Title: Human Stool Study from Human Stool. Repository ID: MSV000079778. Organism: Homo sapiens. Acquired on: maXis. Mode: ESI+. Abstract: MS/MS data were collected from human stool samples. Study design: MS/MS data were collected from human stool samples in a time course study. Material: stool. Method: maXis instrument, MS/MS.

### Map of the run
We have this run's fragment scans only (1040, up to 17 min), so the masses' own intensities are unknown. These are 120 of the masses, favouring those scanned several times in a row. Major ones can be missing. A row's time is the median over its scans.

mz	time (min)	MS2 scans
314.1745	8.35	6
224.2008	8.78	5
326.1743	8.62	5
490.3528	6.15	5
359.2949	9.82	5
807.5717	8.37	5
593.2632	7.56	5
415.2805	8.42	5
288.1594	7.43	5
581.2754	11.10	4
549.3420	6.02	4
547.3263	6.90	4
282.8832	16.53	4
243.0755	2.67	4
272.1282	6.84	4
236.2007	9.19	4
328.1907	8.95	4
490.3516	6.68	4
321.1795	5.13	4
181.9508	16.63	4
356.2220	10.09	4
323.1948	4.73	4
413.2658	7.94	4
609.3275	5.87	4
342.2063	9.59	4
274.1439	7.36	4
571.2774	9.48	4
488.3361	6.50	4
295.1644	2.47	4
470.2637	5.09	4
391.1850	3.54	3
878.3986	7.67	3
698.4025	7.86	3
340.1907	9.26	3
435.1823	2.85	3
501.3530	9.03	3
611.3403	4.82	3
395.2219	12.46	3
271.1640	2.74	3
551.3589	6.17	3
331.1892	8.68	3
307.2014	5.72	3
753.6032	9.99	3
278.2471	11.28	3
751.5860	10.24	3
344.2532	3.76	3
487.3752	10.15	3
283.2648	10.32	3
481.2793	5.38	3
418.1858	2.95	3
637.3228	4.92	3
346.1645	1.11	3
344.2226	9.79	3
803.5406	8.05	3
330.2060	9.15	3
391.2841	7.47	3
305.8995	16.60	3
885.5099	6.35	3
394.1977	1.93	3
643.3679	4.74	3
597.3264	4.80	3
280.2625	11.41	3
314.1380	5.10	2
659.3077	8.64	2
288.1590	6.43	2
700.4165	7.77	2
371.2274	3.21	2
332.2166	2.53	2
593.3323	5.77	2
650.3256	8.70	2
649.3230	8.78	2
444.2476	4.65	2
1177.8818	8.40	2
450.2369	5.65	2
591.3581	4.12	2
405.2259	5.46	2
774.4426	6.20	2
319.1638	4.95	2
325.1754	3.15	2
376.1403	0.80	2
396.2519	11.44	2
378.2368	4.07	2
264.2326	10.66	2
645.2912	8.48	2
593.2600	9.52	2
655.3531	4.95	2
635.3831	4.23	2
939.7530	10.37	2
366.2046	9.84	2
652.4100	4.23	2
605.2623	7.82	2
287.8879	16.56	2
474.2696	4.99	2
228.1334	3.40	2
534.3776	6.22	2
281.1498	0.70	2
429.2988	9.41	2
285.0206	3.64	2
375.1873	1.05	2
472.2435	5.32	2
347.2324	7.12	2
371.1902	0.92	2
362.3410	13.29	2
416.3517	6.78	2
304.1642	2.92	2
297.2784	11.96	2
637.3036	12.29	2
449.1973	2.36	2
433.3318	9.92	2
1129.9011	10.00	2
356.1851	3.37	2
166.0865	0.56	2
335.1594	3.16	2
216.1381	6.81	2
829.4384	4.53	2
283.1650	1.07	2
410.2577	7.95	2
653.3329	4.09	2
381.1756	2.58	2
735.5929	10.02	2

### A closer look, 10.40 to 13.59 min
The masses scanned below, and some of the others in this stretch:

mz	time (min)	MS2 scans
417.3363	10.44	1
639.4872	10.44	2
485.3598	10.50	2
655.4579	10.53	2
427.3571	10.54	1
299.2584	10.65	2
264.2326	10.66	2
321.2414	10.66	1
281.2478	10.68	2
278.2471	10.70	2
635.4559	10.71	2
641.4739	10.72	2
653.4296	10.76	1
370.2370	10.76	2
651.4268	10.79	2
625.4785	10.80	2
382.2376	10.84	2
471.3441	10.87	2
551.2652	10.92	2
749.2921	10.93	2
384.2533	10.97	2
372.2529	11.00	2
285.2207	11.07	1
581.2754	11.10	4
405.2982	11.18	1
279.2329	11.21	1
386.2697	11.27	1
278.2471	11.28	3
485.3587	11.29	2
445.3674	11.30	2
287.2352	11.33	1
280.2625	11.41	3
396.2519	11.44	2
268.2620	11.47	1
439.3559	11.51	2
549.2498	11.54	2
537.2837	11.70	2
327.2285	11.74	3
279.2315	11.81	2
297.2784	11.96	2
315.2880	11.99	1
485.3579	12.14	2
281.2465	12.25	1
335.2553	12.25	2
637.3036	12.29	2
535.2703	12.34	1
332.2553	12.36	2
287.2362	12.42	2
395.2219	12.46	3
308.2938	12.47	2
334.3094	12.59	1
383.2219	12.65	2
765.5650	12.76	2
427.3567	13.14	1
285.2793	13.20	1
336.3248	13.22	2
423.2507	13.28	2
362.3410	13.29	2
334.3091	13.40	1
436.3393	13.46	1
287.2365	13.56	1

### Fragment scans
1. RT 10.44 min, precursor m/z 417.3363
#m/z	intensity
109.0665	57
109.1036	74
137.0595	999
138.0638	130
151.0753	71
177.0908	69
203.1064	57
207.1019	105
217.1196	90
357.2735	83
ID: Best ion formula, uncertain: C27H45O3+. (p = 0.88).
Peaks: m/z 137.0595 C8H9O2+ | m/z 151.0753 C9H11O2+ | m/z 177.0908 C11H13O2+ | m/z 203.1064 C13H15O2+ | m/z 207.1019 C12H15O3+

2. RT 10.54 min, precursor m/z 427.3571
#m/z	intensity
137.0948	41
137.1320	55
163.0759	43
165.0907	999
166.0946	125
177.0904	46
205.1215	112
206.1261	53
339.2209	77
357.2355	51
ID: Ion C29H47O2+, likely [M+H]+ of C29H46O2; structure open. (p = 0.72).
Peaks: m/z 137.0948 C9H13O+ | m/z 137.1320 C10H17+ | m/z 163.0759 C10H11O2+ | m/z 165.0907 C10H13O2+ | m/z 177.0904 C11H13O2+ | m/z 205.1215 C13H17O2+

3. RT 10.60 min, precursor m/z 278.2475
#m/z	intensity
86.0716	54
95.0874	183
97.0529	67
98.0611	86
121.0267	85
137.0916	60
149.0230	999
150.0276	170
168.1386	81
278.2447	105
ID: Best ion formula, uncertain: C18H32NO+. Some main peaks are unassigned, so the spectrum may be mixed.

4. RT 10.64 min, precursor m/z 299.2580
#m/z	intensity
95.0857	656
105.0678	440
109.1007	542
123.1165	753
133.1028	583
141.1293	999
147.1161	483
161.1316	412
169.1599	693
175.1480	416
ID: Best ion formula, uncertain: C18H35O3+. Some main peaks are unassigned, so the spectrum may be mixed.

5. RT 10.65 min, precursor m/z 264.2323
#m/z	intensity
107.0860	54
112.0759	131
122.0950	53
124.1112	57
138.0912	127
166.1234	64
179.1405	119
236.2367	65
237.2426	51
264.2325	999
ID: Best ion formula, uncertain: C17H30NO+.

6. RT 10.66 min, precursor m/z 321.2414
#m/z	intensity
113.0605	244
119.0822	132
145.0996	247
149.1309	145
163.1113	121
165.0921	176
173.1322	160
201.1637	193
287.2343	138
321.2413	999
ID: Composition C20H33O3+; not identified further.

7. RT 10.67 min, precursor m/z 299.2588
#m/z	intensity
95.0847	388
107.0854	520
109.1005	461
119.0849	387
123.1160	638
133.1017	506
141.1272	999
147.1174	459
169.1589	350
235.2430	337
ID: [M+H]+ of C18H34O3; best candidate, uncertain: 10-Oxooctadecanoic acid, CCCCCCCCC(=O)CCCCCCCCC(=O)O. (p = 0.62). Class: Fatty Acyls.
Possible structures for C18H34O3 [M+H]+ (probability): 10-Oxooctadecanoic acid, CCCCCCCCC(=O)CCCCCCCCC(=O)O, p=62% | FA 18:1+1O, CCCCCCCCC1OC1CCCCCCCC(=O)O, p=4% | something else, p=34%
Peaks: m/z 95.0847 C7H11+ | m/z 107.0854 C8H11+ | m/z 109.1005 C8H13+ | m/z 119.0849 C9H11+ | m/z 123.1160 C9H15+ | m/z 133.1017 C10H13+ | m/z 141.1272 C9H17O+ | m/z 147.1174 C11H15+ | m/z 169.1589 C11H21O+ | m/z 235.2430 C17H31+

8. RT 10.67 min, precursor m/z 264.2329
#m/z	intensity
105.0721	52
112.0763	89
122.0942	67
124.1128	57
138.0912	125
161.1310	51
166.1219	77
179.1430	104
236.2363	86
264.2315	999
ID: Best ion formula, uncertain: C17H30NO+. (p = 0.53).
Possible structures for C17H29NO [M+H]+ (probability): Victoxinine, C=C1C2CN(CCO)CC3C2C(C(C)C)CCC13C, p=19% | CC(C)C1CCC2=CC(=NO)CCC2(C)C1C(C)C, p=3% | something else, p=78%
Peaks: m/z 112.0763 C6H10NO+ | m/z 124.1128 C8H14N+ | m/z 138.0912 C8H12NO+ | m/z 161.1310 C12H17+ | m/z 166.1219 C10H16NO+ | m/z 179.1430 C12H19O+ | m/z 236.2363 C16H30N+ | m/z 264.2315 precursor

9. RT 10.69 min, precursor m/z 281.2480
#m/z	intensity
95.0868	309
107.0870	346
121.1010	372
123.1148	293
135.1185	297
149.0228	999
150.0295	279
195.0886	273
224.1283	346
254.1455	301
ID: Best ion formula, uncertain: C18H33O2+. Some main peaks are unassigned, so the spectrum may be mixed.

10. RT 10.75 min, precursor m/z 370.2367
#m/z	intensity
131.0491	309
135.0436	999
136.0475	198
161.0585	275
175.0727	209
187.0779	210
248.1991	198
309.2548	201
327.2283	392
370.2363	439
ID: Composition C23H32NO3+; not identified further. (p = 0.93).
Peaks: m/z 131.0491 C9H7O+ | m/z 135.0436 C8H7O2+ | m/z 161.0585 C10H9O2+ | m/z 248.1991 C16H26NO+ | m/z 370.2363 precursor

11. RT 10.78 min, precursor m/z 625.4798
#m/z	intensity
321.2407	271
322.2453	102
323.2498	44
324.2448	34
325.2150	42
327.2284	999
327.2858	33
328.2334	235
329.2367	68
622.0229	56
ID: Ranked ion formulas (unconfirmed): C35H65N2O7+, score 0.08. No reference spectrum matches.

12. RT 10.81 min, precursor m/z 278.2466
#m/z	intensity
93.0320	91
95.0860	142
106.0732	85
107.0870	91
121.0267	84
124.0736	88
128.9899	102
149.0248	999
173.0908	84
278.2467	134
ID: By mass alone: 95.0860 C7H11+. No formula scored well. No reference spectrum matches.

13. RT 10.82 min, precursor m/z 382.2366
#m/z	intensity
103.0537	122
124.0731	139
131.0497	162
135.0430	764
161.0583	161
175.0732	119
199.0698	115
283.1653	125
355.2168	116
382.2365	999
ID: Composition C24H32NO3+; not identified further. (p = 0.96). Class: Benzodioxoles.
Peaks: m/z 103.0537 C8H7+ | m/z 131.0497 C9H7O+ | m/z 135.0430 C8H7O2+ | m/z 161.0583 C10H9O2+ | m/z 382.2365 precursor

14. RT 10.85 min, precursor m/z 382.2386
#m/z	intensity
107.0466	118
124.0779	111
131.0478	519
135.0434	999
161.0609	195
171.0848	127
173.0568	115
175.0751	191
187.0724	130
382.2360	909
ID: Best ion formula, uncertain: C24H32NO3+. (p = 0.88).
Peaks: m/z 131.0478 C9H7O+ | m/z 135.0434 C8H7O2+ | m/z 175.0751 C11H11O2+ | m/z 382.2360 precursor

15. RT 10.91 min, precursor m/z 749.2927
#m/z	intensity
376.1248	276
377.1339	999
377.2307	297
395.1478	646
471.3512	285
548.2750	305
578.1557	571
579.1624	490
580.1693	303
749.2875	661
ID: Best ion formula, uncertain: C42H46NaO11+. (p = 0.58).
Peaks: m/z 578.1557 C32H27NaO9+• | m/z 749.2875 precursor

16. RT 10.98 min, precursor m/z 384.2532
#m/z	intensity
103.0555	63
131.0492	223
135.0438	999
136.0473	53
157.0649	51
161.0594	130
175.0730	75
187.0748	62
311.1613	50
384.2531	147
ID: [M+H]+, C24H33NO3, CC(C)CNC(=O)C=CC=CCCCCCCC=Cc1ccc2c(c1)OCO2, guineensine [level 2] Chain isomers are possible. Belongs to Organoheterocyclic compounds / Benzodioxoles.
Peaks: m/z 131.0492 C9H7O+ | m/z 135.0438 C8H7O2+ | m/z 157.0649 C11H9O+ | m/z 161.0594 C10H9O2+ | m/z 187.0748 C12H11O2+ | m/z 384.2531 precursor

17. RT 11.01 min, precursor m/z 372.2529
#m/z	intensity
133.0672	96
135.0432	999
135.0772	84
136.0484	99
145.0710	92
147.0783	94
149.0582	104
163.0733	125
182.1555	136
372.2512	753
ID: Best ion formula, uncertain: C23H34NO3+. (p = 0.79).
Peaks: m/z 135.0432 C8H7O2+ | m/z 149.0582 C9H9O2+ | m/z 372.2512 precursor

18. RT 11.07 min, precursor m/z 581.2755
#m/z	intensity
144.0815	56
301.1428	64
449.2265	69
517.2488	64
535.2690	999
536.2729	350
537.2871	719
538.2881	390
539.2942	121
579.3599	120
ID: Ion C34H37N4O5+, likely [M+H]+ of C34H36N4O5; structure open. (p = 0.88). Class: Tetrapyrroles and derivatives.
Possible structures for C34H36N4O5 [M+H]+ (probability): C=Cc1c2[nH]c(c1C)C=C1NC(=C3c4[nH]c(c(C)c4C(=O)C3C(=O)O)C=c3[nH]c(c(C)c3CC)=C2)C(CCC(=O)O)C1C, p=44% | C=Cc1c(C)c2cc3nc(c(CC(=O)O)c4[nH]c(cc5nc(cc1[nH]2)C(C)=C5CC)c(C)c4C(=O)O)C(CCC=O)C3C, p=8% | CCC1=C(C)c2cc3nc(cc4[nH]c(c5c6[nH]c(cc1n2)c(C)c6C(=O)OC5=O)C(CCC(=O)O)C4C)C(C)=C3C(C)C, p=8% | something else, p=40%
Peaks: m/z 144.0815 C10H10N+ | m/z 535.2690 C33H35N4O3+ | m/z 537.2871 C33H37N4O3+

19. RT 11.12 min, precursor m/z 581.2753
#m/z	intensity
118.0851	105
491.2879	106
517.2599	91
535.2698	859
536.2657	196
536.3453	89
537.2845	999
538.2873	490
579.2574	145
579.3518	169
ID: Best ion formula, uncertain: C34H37N4O5+. (p = 0.58).
Possible structures for C34H36N4O5 [M+H]+ (probability): C=Cc1c2[nH]c(c1C)C=C1NC(=C3c4[nH]c(c(C)c4C(=O)C3C(=O)O)C=c3[nH]c(c(C)c3CC)=C2)C(CCC(=O)O)C1C, p=39% | C=Cc1c2[nH]c(c1C)C=C1NC(=C3CC(=O)OC(=O)c4c3[nH]c(c4C)C=c3[nH]c(c(C)c3CC)=C2)C(CCC(=O)O)C1C, p=5% | something else, p=56%
Peaks: m/z 118.0851 C5H12NO2+ | m/z 517.2599 C33H33N4O2+ | m/z 535.2698 C33H35N4O3+ | m/z 537.2845 C33H37N4O3+

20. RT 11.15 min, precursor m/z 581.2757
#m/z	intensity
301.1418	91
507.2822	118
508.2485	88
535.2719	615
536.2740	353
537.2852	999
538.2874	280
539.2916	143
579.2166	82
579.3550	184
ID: Ion C34H37N4O5+, likely [M+H]+ of C34H36N4O5; structure open. (p = 0.86). Class: Tetrapyrroles and derivatives.
Possible structures for C34H36N4O5 [M+H]+ (probability): C=Cc1c2[nH]c(c1C)C=C1NC(=C3c4[nH]c(c(C)c4C(=O)C3C(=O)O)C=c3[nH]c(c(C)c3CC)=C2)C(CCC(=O)O)C1C, p=44% | C=Cc1c(C)c2cc3nc(c(CC(=O)O)c4[nH]c(cc5nc(cc1[nH]2)C(C)=C5CC)c(C)c4C(=O)O)C(CCC=O)C3C, p=8% | CCC1=C(C)c2cc3nc(cc4[nH]c(c5c6[nH]c(cc1n2)c(C)c6C(=O)OC5=O)C(CCC(=O)O)C4C)C(C)=C3C(C)C, p=8% | something else, p=40%
Peaks: m/z 301.1418 C18H21O4+ | m/z 508.2485 C33H34NO4+ | m/z 535.2719 C33H35N4O3+ | m/z 536.2740 C33H36N4O3+• | m/z 537.2852 C33H37N4O3+

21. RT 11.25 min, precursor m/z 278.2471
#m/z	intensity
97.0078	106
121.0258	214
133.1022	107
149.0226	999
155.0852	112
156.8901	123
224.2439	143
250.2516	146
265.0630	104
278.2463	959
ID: Losses from the precursor: CO to 250.2516. No formula scored well. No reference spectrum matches.

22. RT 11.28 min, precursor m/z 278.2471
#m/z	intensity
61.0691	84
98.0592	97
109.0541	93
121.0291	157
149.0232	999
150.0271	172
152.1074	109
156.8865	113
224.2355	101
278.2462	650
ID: By mass alone: 152.1074 C9H14NO+. No formula scored well. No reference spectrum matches.

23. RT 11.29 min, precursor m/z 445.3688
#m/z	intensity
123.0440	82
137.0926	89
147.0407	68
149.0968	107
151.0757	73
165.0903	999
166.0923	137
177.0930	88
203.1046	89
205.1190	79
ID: Ion C29H49O3+, likely [M+H]+ of C29H48O3; structure open. (p = 0.70). Class: Prenol lipids.
Peaks: m/z 123.0440 C7H7O2+ | m/z 149.0968 C10H13O+ | m/z 151.0757 C9H11O2+ | m/z 165.0903 C10H13O2+

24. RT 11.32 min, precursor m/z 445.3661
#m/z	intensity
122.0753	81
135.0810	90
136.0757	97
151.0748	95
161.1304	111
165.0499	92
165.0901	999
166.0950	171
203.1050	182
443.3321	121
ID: Composition C29H49O3+; not identified further. (p = 0.92).
Peaks: m/z 135.0810 C9H11O+ | m/z 151.0748 C9H11O2+ | m/z 165.0901 C10H13O2+ | m/z 203.1050 C13H15O2+

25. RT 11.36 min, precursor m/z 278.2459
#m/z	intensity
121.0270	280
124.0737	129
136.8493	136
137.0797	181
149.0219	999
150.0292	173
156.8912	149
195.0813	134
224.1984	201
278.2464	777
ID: No formula scored well. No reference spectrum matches.

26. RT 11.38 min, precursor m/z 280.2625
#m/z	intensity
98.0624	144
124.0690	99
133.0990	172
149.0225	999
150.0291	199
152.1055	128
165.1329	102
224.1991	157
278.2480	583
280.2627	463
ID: Composition C18H34NO+; not identified further. A better scan would help confirm this. Some main peaks are unassigned, so the spectrum may be mixed.

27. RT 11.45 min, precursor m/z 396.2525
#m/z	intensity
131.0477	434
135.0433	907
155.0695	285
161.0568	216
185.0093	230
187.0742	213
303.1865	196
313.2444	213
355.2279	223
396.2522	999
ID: Best ion formula, uncertain: C25H34NO3+. Some main peaks are unassigned, so the spectrum may be mixed.

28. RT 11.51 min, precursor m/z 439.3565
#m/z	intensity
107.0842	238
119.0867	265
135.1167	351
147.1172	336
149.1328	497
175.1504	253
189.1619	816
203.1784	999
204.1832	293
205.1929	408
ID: Composition C30H47O2+; not identified further. A better scan would help confirm this. Some main peaks are unassigned, so the spectrum may be mixed.

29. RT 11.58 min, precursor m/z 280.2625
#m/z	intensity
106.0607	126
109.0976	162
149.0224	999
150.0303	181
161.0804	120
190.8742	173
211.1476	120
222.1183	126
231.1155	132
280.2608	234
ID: Best ion formula, uncertain: C18H34NO+. A better scan would help confirm this. Some main peaks are unassigned, so the spectrum may be mixed.

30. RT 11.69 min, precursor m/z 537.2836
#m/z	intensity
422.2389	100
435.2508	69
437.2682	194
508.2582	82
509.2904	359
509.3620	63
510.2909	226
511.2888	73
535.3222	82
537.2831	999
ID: Losses from the precursor: CO to 509.2904. No formula scored well. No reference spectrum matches.

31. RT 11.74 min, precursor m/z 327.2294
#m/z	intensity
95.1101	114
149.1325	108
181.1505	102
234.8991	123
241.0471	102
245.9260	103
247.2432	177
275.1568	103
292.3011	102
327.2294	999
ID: Best ion formula, uncertain: C20H32NaO2+. A better scan would help confirm this.

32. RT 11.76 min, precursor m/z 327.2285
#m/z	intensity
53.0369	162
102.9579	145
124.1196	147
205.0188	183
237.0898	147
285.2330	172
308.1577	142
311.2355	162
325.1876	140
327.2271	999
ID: Best ion formula, uncertain: C20H32NaO2+. A better scan would help confirm this. Some main peaks are unassigned, so the spectrum may be mixed.

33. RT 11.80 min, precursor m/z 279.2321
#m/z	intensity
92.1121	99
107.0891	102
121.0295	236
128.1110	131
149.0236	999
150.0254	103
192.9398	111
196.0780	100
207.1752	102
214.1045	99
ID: Best ion formula, uncertain: C18H31O2+. Some main peaks are unassigned, so the spectrum may be mixed.

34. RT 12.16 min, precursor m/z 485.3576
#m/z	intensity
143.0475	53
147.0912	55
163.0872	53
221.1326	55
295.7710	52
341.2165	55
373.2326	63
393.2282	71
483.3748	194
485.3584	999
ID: By mass alone: 147.0912 C9H11N2+. No formula scored well. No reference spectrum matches.

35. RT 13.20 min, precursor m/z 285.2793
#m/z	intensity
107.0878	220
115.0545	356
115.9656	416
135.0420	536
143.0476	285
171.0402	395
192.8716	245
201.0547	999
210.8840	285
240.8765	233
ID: Best ion formula, uncertain: C18H37O2+. Some main peaks are unassigned, so the spectrum may be mixed.

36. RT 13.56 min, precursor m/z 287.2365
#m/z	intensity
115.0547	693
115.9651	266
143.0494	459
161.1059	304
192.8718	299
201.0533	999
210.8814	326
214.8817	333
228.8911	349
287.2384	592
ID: Best ion formula, uncertain: C20H31O+. Some main peaks are unassigned, so the spectrum may be mixed.

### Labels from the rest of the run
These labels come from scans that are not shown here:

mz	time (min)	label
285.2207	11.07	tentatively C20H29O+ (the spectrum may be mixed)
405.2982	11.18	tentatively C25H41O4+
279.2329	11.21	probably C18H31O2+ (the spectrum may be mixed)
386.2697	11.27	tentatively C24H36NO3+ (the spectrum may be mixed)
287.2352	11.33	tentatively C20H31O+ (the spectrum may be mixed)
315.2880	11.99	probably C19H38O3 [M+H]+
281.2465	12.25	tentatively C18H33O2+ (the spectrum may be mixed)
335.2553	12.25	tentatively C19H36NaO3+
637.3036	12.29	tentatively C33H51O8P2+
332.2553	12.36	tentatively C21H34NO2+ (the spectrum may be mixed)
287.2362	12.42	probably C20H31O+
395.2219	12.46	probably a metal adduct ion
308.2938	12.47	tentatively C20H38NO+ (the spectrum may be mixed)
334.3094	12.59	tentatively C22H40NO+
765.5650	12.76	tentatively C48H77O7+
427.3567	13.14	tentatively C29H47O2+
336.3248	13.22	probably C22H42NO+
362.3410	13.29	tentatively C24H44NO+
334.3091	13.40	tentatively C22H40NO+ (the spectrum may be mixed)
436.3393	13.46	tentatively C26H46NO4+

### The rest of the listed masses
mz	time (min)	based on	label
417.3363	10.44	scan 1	tentatively C27H45O3+
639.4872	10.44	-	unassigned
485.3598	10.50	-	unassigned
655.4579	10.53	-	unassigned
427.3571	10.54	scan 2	probably C29H46O2 [M+H]+
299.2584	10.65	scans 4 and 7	tentatively 10-Oxooctadecanoic acid, C18H34O3 [M+H]+
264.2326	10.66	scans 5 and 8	tentatively C17H30NO+
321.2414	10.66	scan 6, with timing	probably C20H33O3+, though it may just be [M+Na]+ of the molecule that gives 299.2584 (tentatively 10-Oxooctadecanoic acid)
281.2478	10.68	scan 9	tentatively C18H33O2+ (the spectrum may be mixed)
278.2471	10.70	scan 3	tentatively C18H32NO+ (the spectrum may be mixed)
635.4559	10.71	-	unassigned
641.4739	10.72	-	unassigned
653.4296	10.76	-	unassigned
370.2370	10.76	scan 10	C23H32NO3+
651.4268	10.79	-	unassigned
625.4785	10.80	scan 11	unassigned
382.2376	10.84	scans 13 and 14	C24H32NO3+
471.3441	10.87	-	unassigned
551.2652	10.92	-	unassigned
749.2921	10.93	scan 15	tentatively C42H46NaO11+
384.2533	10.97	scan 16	putatively guineensine or an isomer, C24H33NO3 [M+H]+
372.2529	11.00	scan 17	tentatively C23H34NO3+
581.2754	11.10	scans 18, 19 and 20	probably C34H36N4O5 [M+H]+
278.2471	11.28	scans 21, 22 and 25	unassigned
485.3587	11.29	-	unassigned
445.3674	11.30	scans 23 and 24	probably C29H48O3 [M+H]+
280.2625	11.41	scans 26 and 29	probably C18H34NO+ (the spectrum may be mixed)
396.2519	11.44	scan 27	tentatively C25H34NO3+ (the spectrum may be mixed)
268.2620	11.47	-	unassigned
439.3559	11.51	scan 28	probably C30H47O2+ (the spectrum may be mixed)
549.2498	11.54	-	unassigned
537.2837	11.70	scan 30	unassigned
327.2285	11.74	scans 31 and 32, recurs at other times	tentatively C20H32NaO2+ (perhaps background, or a peak's tail)
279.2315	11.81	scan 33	tentatively C18H31O2+ (the spectrum may be mixed)
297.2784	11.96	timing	probably [M+H-H2O]+ of the molecule that gives 315.2880 (C19H38O3)
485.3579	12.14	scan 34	unassigned
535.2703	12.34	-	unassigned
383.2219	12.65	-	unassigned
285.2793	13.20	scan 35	tentatively C18H37O2+ (the spectrum may be mixed)
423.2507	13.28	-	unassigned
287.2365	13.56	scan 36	tentatively C20H31O+ (the spectrum may be mixed)

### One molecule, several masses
- At 11.99 min, 2 masses probably come from one molecule, C19H38O3: 315.2880 [M+H]+ and 297.2784 [M+H-H2O]+.